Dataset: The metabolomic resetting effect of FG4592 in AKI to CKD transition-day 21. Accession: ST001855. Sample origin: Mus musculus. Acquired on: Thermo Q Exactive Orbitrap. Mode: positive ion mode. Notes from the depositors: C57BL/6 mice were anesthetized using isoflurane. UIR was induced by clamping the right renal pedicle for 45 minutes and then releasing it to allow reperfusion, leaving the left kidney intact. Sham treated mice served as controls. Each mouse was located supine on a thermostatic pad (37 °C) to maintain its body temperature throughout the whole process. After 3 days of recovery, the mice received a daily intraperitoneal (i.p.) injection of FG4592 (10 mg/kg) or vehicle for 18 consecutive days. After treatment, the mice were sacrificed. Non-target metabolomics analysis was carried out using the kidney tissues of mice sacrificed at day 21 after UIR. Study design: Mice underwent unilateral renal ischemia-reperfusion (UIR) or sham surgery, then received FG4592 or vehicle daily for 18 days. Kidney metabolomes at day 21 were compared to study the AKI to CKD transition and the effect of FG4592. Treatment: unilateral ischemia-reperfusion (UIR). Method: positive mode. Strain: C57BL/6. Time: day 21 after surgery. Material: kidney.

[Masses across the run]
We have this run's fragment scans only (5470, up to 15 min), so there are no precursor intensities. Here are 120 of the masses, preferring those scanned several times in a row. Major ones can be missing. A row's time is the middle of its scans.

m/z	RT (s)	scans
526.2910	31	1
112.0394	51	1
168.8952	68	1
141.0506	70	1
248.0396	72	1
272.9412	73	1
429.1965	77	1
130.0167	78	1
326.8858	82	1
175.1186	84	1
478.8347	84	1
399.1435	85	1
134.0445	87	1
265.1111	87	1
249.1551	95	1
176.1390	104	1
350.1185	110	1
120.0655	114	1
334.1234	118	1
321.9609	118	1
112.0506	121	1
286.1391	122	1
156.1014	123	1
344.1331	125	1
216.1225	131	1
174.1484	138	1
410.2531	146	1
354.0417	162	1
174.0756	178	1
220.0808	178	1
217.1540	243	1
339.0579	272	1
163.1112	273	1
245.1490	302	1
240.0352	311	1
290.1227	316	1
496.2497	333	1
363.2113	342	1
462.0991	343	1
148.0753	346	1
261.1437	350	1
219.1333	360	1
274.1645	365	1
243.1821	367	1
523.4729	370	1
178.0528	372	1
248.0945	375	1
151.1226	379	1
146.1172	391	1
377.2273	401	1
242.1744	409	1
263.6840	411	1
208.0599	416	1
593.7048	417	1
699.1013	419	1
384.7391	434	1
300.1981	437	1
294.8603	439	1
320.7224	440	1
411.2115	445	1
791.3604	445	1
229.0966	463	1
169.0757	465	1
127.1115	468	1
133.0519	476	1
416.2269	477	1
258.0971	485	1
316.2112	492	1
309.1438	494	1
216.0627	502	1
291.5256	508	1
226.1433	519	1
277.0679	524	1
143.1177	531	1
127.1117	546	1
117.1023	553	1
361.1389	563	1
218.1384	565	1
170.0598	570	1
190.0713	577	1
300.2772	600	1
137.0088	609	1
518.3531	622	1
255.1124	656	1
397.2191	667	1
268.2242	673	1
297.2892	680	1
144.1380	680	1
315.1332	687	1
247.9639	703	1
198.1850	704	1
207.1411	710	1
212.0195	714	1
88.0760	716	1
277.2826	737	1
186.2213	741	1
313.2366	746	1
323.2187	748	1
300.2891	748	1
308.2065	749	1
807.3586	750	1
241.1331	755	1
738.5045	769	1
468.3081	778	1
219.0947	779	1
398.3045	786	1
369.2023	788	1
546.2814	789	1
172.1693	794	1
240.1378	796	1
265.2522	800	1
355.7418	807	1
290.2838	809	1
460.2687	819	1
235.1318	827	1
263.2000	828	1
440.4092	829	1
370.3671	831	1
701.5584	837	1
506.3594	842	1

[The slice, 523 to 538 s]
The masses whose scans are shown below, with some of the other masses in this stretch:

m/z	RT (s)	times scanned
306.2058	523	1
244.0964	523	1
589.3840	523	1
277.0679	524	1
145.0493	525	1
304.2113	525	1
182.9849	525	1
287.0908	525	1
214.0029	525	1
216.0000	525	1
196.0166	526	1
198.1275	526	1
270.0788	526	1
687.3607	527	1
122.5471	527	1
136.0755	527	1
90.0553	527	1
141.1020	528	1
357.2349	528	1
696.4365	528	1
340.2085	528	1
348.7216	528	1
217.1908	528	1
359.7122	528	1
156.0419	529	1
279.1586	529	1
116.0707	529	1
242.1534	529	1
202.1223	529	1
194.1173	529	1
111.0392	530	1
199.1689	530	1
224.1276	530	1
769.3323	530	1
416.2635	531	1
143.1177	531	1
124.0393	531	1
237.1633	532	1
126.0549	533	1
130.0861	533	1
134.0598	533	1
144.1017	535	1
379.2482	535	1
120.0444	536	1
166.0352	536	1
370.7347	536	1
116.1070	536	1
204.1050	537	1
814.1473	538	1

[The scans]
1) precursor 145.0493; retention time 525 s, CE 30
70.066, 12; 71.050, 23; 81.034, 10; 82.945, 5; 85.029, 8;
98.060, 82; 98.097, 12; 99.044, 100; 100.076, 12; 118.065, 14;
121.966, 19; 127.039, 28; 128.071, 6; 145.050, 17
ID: Losses from the precursor: H2O to 127.039, CH2O2 to 99.044, C2H2O3 to 71.050. Fragments with one fitting formula: 127.039 C6H7O3+, 99.044 C5H7O2+, 85.029 C4H5O2+, 81.034 C5H5O+, 71.050 C4H7O+.

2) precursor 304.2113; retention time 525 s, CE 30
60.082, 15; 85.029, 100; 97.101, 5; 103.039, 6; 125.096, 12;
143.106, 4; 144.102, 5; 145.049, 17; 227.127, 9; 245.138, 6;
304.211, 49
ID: Level 3: CAR 8:0;O | C15H29NO5 | [M+H]+. The places of the oxygens and of any double bond are not determined.
Assigned peaks: 304.211 C15H30NO5+ precursor | 245.138 C12H21O5+ (C3H9N lost) | 227.127 C12H19O4+ | 145.049 C6H9O4+ | 144.102 C7H14NO2+ | 125.096 C8H13O+ | 103.039 C4H7O3+ | 97.101 C7H13+ | 85.029 C4H5O2+ | 60.082 C3H10N+

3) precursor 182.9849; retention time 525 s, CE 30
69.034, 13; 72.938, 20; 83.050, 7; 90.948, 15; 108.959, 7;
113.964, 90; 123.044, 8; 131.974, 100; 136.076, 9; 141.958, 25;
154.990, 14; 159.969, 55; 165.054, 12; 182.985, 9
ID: Likely inorganic or metal-containing ion.

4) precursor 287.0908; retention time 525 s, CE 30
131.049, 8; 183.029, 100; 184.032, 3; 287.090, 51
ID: Ion C16H15O5+, likely [M+H]+ of C16H14O5; structure open.
Assigned peaks: 287.090 C16H15O5+ precursor | 183.029 C8H7O5+ | 131.049 C9H7O+

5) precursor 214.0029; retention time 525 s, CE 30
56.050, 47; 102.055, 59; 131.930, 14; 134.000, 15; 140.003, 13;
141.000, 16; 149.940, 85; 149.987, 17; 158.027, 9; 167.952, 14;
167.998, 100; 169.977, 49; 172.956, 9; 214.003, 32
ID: Losses from the precursor: CH2O2 to 167.998, CH2O2 + H2O to 149.987, C2H2O3 to 140.003.

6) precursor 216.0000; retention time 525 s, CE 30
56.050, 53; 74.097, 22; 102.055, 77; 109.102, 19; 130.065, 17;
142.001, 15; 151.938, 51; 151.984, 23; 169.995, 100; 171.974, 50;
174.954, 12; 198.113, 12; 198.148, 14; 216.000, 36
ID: Losses from the precursor: CH2O2 to 169.995, CH2O2 + H2O to 151.984, C2H2O3 to 142.001.

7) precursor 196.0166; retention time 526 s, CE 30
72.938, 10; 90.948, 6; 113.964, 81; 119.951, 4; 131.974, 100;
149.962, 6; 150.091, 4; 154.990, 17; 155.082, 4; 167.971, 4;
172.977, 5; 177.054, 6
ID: Likely inorganic or metal-containing ion.

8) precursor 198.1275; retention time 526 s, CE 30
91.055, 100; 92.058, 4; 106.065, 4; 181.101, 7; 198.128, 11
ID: Ion formula C14H16N+; adduct and structure open.
Assigned peaks: 198.128 C14H16N+ precursor | 181.101 C14H13+ (NH3 lost) | 106.065 C7H8N+ (C7H8 lost) | 91.055 C7H7+

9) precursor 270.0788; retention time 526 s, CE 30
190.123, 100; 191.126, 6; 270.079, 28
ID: Losses from the precursor: SO3 to 190.123. Ranked ion formulas (unconfirmed): C12H16NO4S+, score 0.66. The first would be C12H15NO4S as [M+H]+.

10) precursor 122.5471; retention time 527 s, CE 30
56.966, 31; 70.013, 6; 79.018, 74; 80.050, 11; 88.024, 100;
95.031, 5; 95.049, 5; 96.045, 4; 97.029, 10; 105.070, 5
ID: Unknown. The spectrum may be mixed.

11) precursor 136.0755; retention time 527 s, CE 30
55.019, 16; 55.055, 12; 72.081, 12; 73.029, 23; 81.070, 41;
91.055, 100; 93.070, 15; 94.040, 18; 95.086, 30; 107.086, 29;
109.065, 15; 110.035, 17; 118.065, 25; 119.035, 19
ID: Ion formula C8H10NO+; adduct and structure open.
Assigned peaks: 118.065 C8H8N+ (H2O lost) | 109.065 C7H9O+ (HCN lost) | 93.070 C7H9+ (HNCO lost) | 91.055 C7H7+ (CH3NO lost) | 81.070 C6H9+ (C2HNO lost) | 55.055 C4H7+ (C4H3NO lost) | 55.019 C3H3O+ (C5H7N lost)

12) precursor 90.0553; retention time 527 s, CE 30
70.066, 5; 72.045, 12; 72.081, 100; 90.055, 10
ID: Ion C3H8NO2+, likely [M+H]+ of C3H7NO2; structure open. Some main peaks are unassigned, so the spectrum may be mixed.

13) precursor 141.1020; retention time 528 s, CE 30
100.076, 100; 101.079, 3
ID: Ion formula C7H13N2O+; adduct and structure open.
Assigned peaks: 100.076 C5H10NO+ (C2H3N lost)

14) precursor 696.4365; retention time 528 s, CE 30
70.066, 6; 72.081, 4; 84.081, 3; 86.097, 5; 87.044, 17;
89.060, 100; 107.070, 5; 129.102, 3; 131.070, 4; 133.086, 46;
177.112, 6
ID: Likely HO-PEG15-OH, OCCOCCOCCOCCOCCOCCOCCOCCOCCOCCOCCOCCOCCOCCOCCO (C30H62O16, [M+NH4]+).
Assigned peaks: 177.112 C8H17O4+ (piece *CCOCCOCCOCCO) | 133.086 C6H13O3+ (piece *CCOCCOCCO) | 107.070 C4H11O3+ (piece *OCCOCCO) | 89.060 C4H9O2+ (piece *CCOCCO) | 87.044 C4H7O2+
Ranked candidates for C30H62O16 [M+NH4]+: HO-PEG15-OH, OCCOCCOCCOCCOCCOCCOCCOCCOCCOCCOCCOCCOCCOCCOCCO (0.88) | other (0.12)

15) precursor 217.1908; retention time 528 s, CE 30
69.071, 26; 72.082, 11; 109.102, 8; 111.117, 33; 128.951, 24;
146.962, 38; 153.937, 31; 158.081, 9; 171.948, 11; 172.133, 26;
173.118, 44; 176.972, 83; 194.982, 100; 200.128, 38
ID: Best ion formula, uncertain: C11H25N2O2+. This ion alone may not settle the call. Some main peaks are unassigned, so the spectrum may be mixed.

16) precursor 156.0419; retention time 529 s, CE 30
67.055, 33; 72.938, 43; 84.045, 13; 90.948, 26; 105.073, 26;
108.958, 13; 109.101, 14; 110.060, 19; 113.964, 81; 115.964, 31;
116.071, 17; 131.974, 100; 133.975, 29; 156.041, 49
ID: Best ion formula, uncertain: C8H7NNaO+. This ion alone may not settle the call. Some main peaks are unassigned, so the spectrum may be mixed. The spectrum may be mixed.

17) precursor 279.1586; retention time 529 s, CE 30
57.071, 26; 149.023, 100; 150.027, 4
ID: Tentatively Dibutyl phthalate, CCCCOC(=O)c1ccccc1C(=O)OCCCC or a related isomer (C16H22O4, [M+H]+). Class: Benzene and substituted derivatives.
Assigned peaks: 149.023 C8H5O3+ | 57.071 C4H9+

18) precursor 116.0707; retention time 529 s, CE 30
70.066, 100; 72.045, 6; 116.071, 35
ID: Ion formula C5H10NO2+; adduct and structure open.
Assigned peaks: 116.071 C5H10NO2+ precursor | 72.045 C3H6NO+ (C2H4O lost) | 70.066 C4H8N+ (CH2O2 lost)

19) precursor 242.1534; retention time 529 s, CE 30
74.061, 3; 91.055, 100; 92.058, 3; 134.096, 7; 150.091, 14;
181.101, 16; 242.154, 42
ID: Ion formula C16H20NO+; adduct and structure open.
Assigned peaks: 242.154 C16H20NO+ precursor | 181.101 C14H13+ (C2H7NO lost) | 150.091 C9H12NO+ (C7H8 lost) | 134.096 C9H12N+ | 91.055 C7H7+

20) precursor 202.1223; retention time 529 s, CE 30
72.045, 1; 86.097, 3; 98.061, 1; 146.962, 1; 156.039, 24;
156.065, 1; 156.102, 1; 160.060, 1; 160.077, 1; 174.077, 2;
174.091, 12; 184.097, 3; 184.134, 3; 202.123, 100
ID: Best ion formula, uncertain: C13H16NO+.

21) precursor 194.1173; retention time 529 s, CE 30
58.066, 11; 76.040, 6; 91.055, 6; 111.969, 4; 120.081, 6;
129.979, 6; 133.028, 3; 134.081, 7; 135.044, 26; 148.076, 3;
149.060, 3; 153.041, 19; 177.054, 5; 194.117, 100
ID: Ion formula C11H16NO2+; adduct and structure open.
Assigned peaks: 194.117 C11H16NO2+ precursor | 149.060 C9H9O2+ (C2H7N lost) | 148.076 C9H10NO+ (C2H6O lost) | 135.044 C8H7O2+ (C3H9N lost) | 120.081 C8H10N+ (C3H6O2 lost) | 91.055 C7H7+ | 76.040 C2H6NO2+ | 58.066 C3H8N+

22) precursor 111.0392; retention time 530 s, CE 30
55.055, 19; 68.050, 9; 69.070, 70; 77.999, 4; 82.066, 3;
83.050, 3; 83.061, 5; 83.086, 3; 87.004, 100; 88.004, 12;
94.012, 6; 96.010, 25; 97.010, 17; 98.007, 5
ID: Unknown. The spectrum may be mixed.

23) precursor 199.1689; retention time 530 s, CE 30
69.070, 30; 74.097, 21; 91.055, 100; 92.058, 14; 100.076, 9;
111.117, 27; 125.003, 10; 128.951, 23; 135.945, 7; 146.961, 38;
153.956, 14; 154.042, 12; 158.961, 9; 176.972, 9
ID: Ion C12H23O2+, likely [M+H]+ of C12H22O2; structure open. The spectrum may be mixed.
Assigned peaks: 111.117 C8H15+ (C4H8O2 lost) | 91.055 C7H7+ | 69.070 C5H9+

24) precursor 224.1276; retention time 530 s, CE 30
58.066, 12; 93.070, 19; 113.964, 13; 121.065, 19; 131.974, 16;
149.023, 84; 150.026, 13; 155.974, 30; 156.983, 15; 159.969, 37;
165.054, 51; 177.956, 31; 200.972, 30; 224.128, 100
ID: Best ion formula, uncertain: C12H18NO3+. Some main peaks are unassigned, so the spectrum may be mixed.

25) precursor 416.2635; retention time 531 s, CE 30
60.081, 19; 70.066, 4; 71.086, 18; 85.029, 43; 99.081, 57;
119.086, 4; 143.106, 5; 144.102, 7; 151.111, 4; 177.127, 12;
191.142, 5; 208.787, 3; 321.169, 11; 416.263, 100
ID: Precursor ion composition C21H38NO7+; no structure assigned.
Assigned peaks: 416.263 C21H38NO7+ precursor | 321.169 C18H25O5+ | 177.127 C12H17O+ | 151.111 C10H15O+ | 143.106 C8H15O2+ | 119.086 C9H11+ | 99.081 C6H11O+ | 85.029 C4H5O2+ | 71.086 C5H11+

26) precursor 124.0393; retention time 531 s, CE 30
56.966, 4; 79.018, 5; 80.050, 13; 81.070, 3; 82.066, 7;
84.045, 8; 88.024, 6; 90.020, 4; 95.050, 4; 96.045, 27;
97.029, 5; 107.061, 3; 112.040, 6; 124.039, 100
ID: Ion formula C6H6NO2+; adduct and structure open.
Assigned peaks: 124.039 C6H6NO2+ precursor | 97.029 C5H5O2+ (HCN lost) | 96.045 C5H6NO+ (CO lost) | 80.050 C5H6N+ (CO2 lost) | 79.018 C5H3O+ (CH3NO lost)

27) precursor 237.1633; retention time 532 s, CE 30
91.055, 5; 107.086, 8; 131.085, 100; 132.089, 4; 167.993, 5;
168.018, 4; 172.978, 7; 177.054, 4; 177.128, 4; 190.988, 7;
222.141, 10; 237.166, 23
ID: Ion formula C18H21+; adduct and structure open.
Assigned peaks: 237.166 C18H21+ precursor | 131.085 C10H11+ | 107.086 C8H11+ | 91.055 C7H7+
Ranked candidates: 1,1-bis(3,5-dimethylphenyl)ethanol, Cc1cc(C)cc(C(C)(O)c2cc(C)cc(C)c2)c1 as [M+H-H2O]+ (0.08) | 4-[1-(3,4-dimethylphenyl)ethenyl]-1,2-dimethylbenzene, C=C(c1ccc(C)c(C)c1)c1ccc(C)c(C)c1 as [M+H]+ (0.05) | 1-[1-(3,5-dimethylphenyl)ethenyl]-3,5-dimethylbenzene, C=C(c1cc(C)cc(C)c1)c1cc(C)cc(C)c1 as [M+H]+ (0.04) | 1,1-bis(2,5-dimethylphenyl)ethanol, Cc1ccc(C)c(C(C)(O)c2cc(C)ccc2C)c1 as [M+H-H2O]+ (0.03) | other (0.80)

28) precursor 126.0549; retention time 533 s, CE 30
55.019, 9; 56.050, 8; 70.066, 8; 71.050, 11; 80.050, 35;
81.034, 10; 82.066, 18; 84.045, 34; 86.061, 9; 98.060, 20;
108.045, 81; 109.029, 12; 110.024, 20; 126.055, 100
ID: Ion C6H8NO2+, likely [M+H]+ of C6H7NO2; structure open.
Assigned peaks: 126.055 C6H8NO2+ precursor | 110.024 C5H4NO2+ (CH4 lost) | 109.029 C6H5O2+ (NH3 lost) | 108.045 C6H6NO+ (H2O lost) | 98.060 C5H8NO+ (CO lost) | 84.045 C4H6NO+ (C2H2O lost) | 82.066 C5H8N+ (CO2 lost) | 81.034 C5H5O+ (CH3NO lost) | 80.050 C5H6N+ (CH2O2 lost) | 71.050 C4H7O+ (C2HNO lost) | 70.066 C4H8N+ (C2O2 lost) | 56.050 C3H6N+ (C3H2O2 lost) | 55.019 C3H3O+ (C3H5NO lost)

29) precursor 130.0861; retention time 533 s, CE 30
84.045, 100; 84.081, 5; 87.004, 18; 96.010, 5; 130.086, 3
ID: Ion formula C6H12NO2+; adduct and structure open.
Assigned peaks: 130.086 C6H12NO2+ precursor | 84.081 C5H10N+ (CH2O2 lost) | 84.045 C4H6NO+ (C2H6O lost)

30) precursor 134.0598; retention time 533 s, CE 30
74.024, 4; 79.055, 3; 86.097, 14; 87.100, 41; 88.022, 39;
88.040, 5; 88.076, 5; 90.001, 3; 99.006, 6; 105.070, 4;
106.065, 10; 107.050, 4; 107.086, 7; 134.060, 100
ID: Ion C8H8NO+, likely [M+H]+ of C8H7NO; structure open.

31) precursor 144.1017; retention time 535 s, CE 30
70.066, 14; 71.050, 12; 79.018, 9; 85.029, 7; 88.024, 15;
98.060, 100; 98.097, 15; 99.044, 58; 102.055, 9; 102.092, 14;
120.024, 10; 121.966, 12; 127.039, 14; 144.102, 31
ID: Ion formula C7H14NO2+; adduct and structure open.
Assigned peaks: 144.102 C7H14NO2+ precursor | 102.092 C5H12NO+ (C2H2O lost) | 102.055 C4H8NO2+ (C3H6 lost) | 99.044 C5H7O2+ (C2H7N lost) | 98.097 C6H12N+ (CH2O2 lost) | 98.060 C5H8NO+ (C2H6O lost) | 85.029 C4H5O2+ (C3H9N lost) | 79.018 C5H3O+ | 71.050 C4H7O+ (C3H7NO lost) | 70.066 C4H8N+ (C3H6O2 lost)

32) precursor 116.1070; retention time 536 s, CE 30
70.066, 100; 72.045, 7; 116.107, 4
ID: Ion formula C6H14NO+; adduct and structure open.
Assigned peaks: 116.107 C6H14NO+ precursor | 72.045 C3H6NO+ (C3H8 lost) | 70.066 C4H8N+ (C2H6O lost)

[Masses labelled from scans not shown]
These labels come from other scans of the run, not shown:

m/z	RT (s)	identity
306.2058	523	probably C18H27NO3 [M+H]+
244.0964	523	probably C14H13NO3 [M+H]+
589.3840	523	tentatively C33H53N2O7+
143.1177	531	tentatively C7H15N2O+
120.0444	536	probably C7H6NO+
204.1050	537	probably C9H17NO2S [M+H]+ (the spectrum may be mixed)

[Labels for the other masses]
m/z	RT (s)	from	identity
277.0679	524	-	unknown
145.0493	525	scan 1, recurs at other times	unknown (perhaps background, or a peak's tail)
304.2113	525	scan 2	CAR 8:0;O, C15H29NO5 [M+H]+
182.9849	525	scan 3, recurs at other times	probably an inorganic or metal-containing ion (perhaps background, or a peak's tail)
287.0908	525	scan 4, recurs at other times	probably C16H14O5 [M+H]+ (perhaps background, or a peak's tail)
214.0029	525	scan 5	unknown
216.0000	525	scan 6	unknown
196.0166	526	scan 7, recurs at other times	probably an inorganic or metal-containing ion (perhaps background, or a peak's tail)
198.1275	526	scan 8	C14H16N+
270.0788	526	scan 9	unknown
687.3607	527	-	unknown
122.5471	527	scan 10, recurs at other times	unknown (perhaps background, or a peak's tail)
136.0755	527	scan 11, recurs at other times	C8H10NO+ (perhaps background, or a peak's tail)
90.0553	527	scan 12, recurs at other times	probably C3H7NO2 [M+H]+ (the spectrum may be mixed) (perhaps background, or a peak's tail)
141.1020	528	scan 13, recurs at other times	C7H13N2O+ (perhaps background, or a peak's tail)
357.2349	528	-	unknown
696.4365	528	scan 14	likely HO-PEG15-OH, C30H62O16 [M+NH4]+, usually a lab contaminant
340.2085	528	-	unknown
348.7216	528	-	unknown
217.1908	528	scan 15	tentatively C11H25N2O2+ (the spectrum may be mixed)
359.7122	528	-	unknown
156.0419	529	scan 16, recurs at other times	tentatively C8H7NNaO+ (the spectrum may be mixed) (perhaps background, or a peak's tail)
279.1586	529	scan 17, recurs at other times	tentatively Dibutyl phthalate or an isomer, C16H22O4 [M+H]+, usually a lab contaminant (perhaps background, or a peak's tail)
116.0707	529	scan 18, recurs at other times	C5H10NO2+ (perhaps background, or a peak's tail)
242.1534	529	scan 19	C16H20NO+
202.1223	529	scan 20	tentatively C13H16NO+
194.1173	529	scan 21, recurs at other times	C11H16NO2+ (perhaps background, or a peak's tail)
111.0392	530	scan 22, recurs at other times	unknown (perhaps background, or a peak's tail)
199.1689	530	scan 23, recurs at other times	probably C12H22O2 [M+H]+ (the spectrum may be mixed) (perhaps background, or a peak's tail)
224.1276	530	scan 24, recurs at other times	tentatively C12H18NO3+ (the spectrum may be mixed) (perhaps background, or a peak's tail)
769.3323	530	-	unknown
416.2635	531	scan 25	C21H38NO7+
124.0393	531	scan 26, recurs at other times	C6H6NO2+ (perhaps background, or a peak's tail)
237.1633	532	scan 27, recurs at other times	C18H21+ (perhaps background, or a peak's tail)
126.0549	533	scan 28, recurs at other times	probably C6H7NO2 [M+H]+ (perhaps background, or a peak's tail)
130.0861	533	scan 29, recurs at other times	C6H12NO2+ (perhaps background, or a peak's tail)
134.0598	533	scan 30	probably C8H7NO [M+H]+
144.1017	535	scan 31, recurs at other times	C7H14NO2+ (perhaps background, or a peak's tail)
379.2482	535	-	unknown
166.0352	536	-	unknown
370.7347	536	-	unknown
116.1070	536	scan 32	C6H14NO+
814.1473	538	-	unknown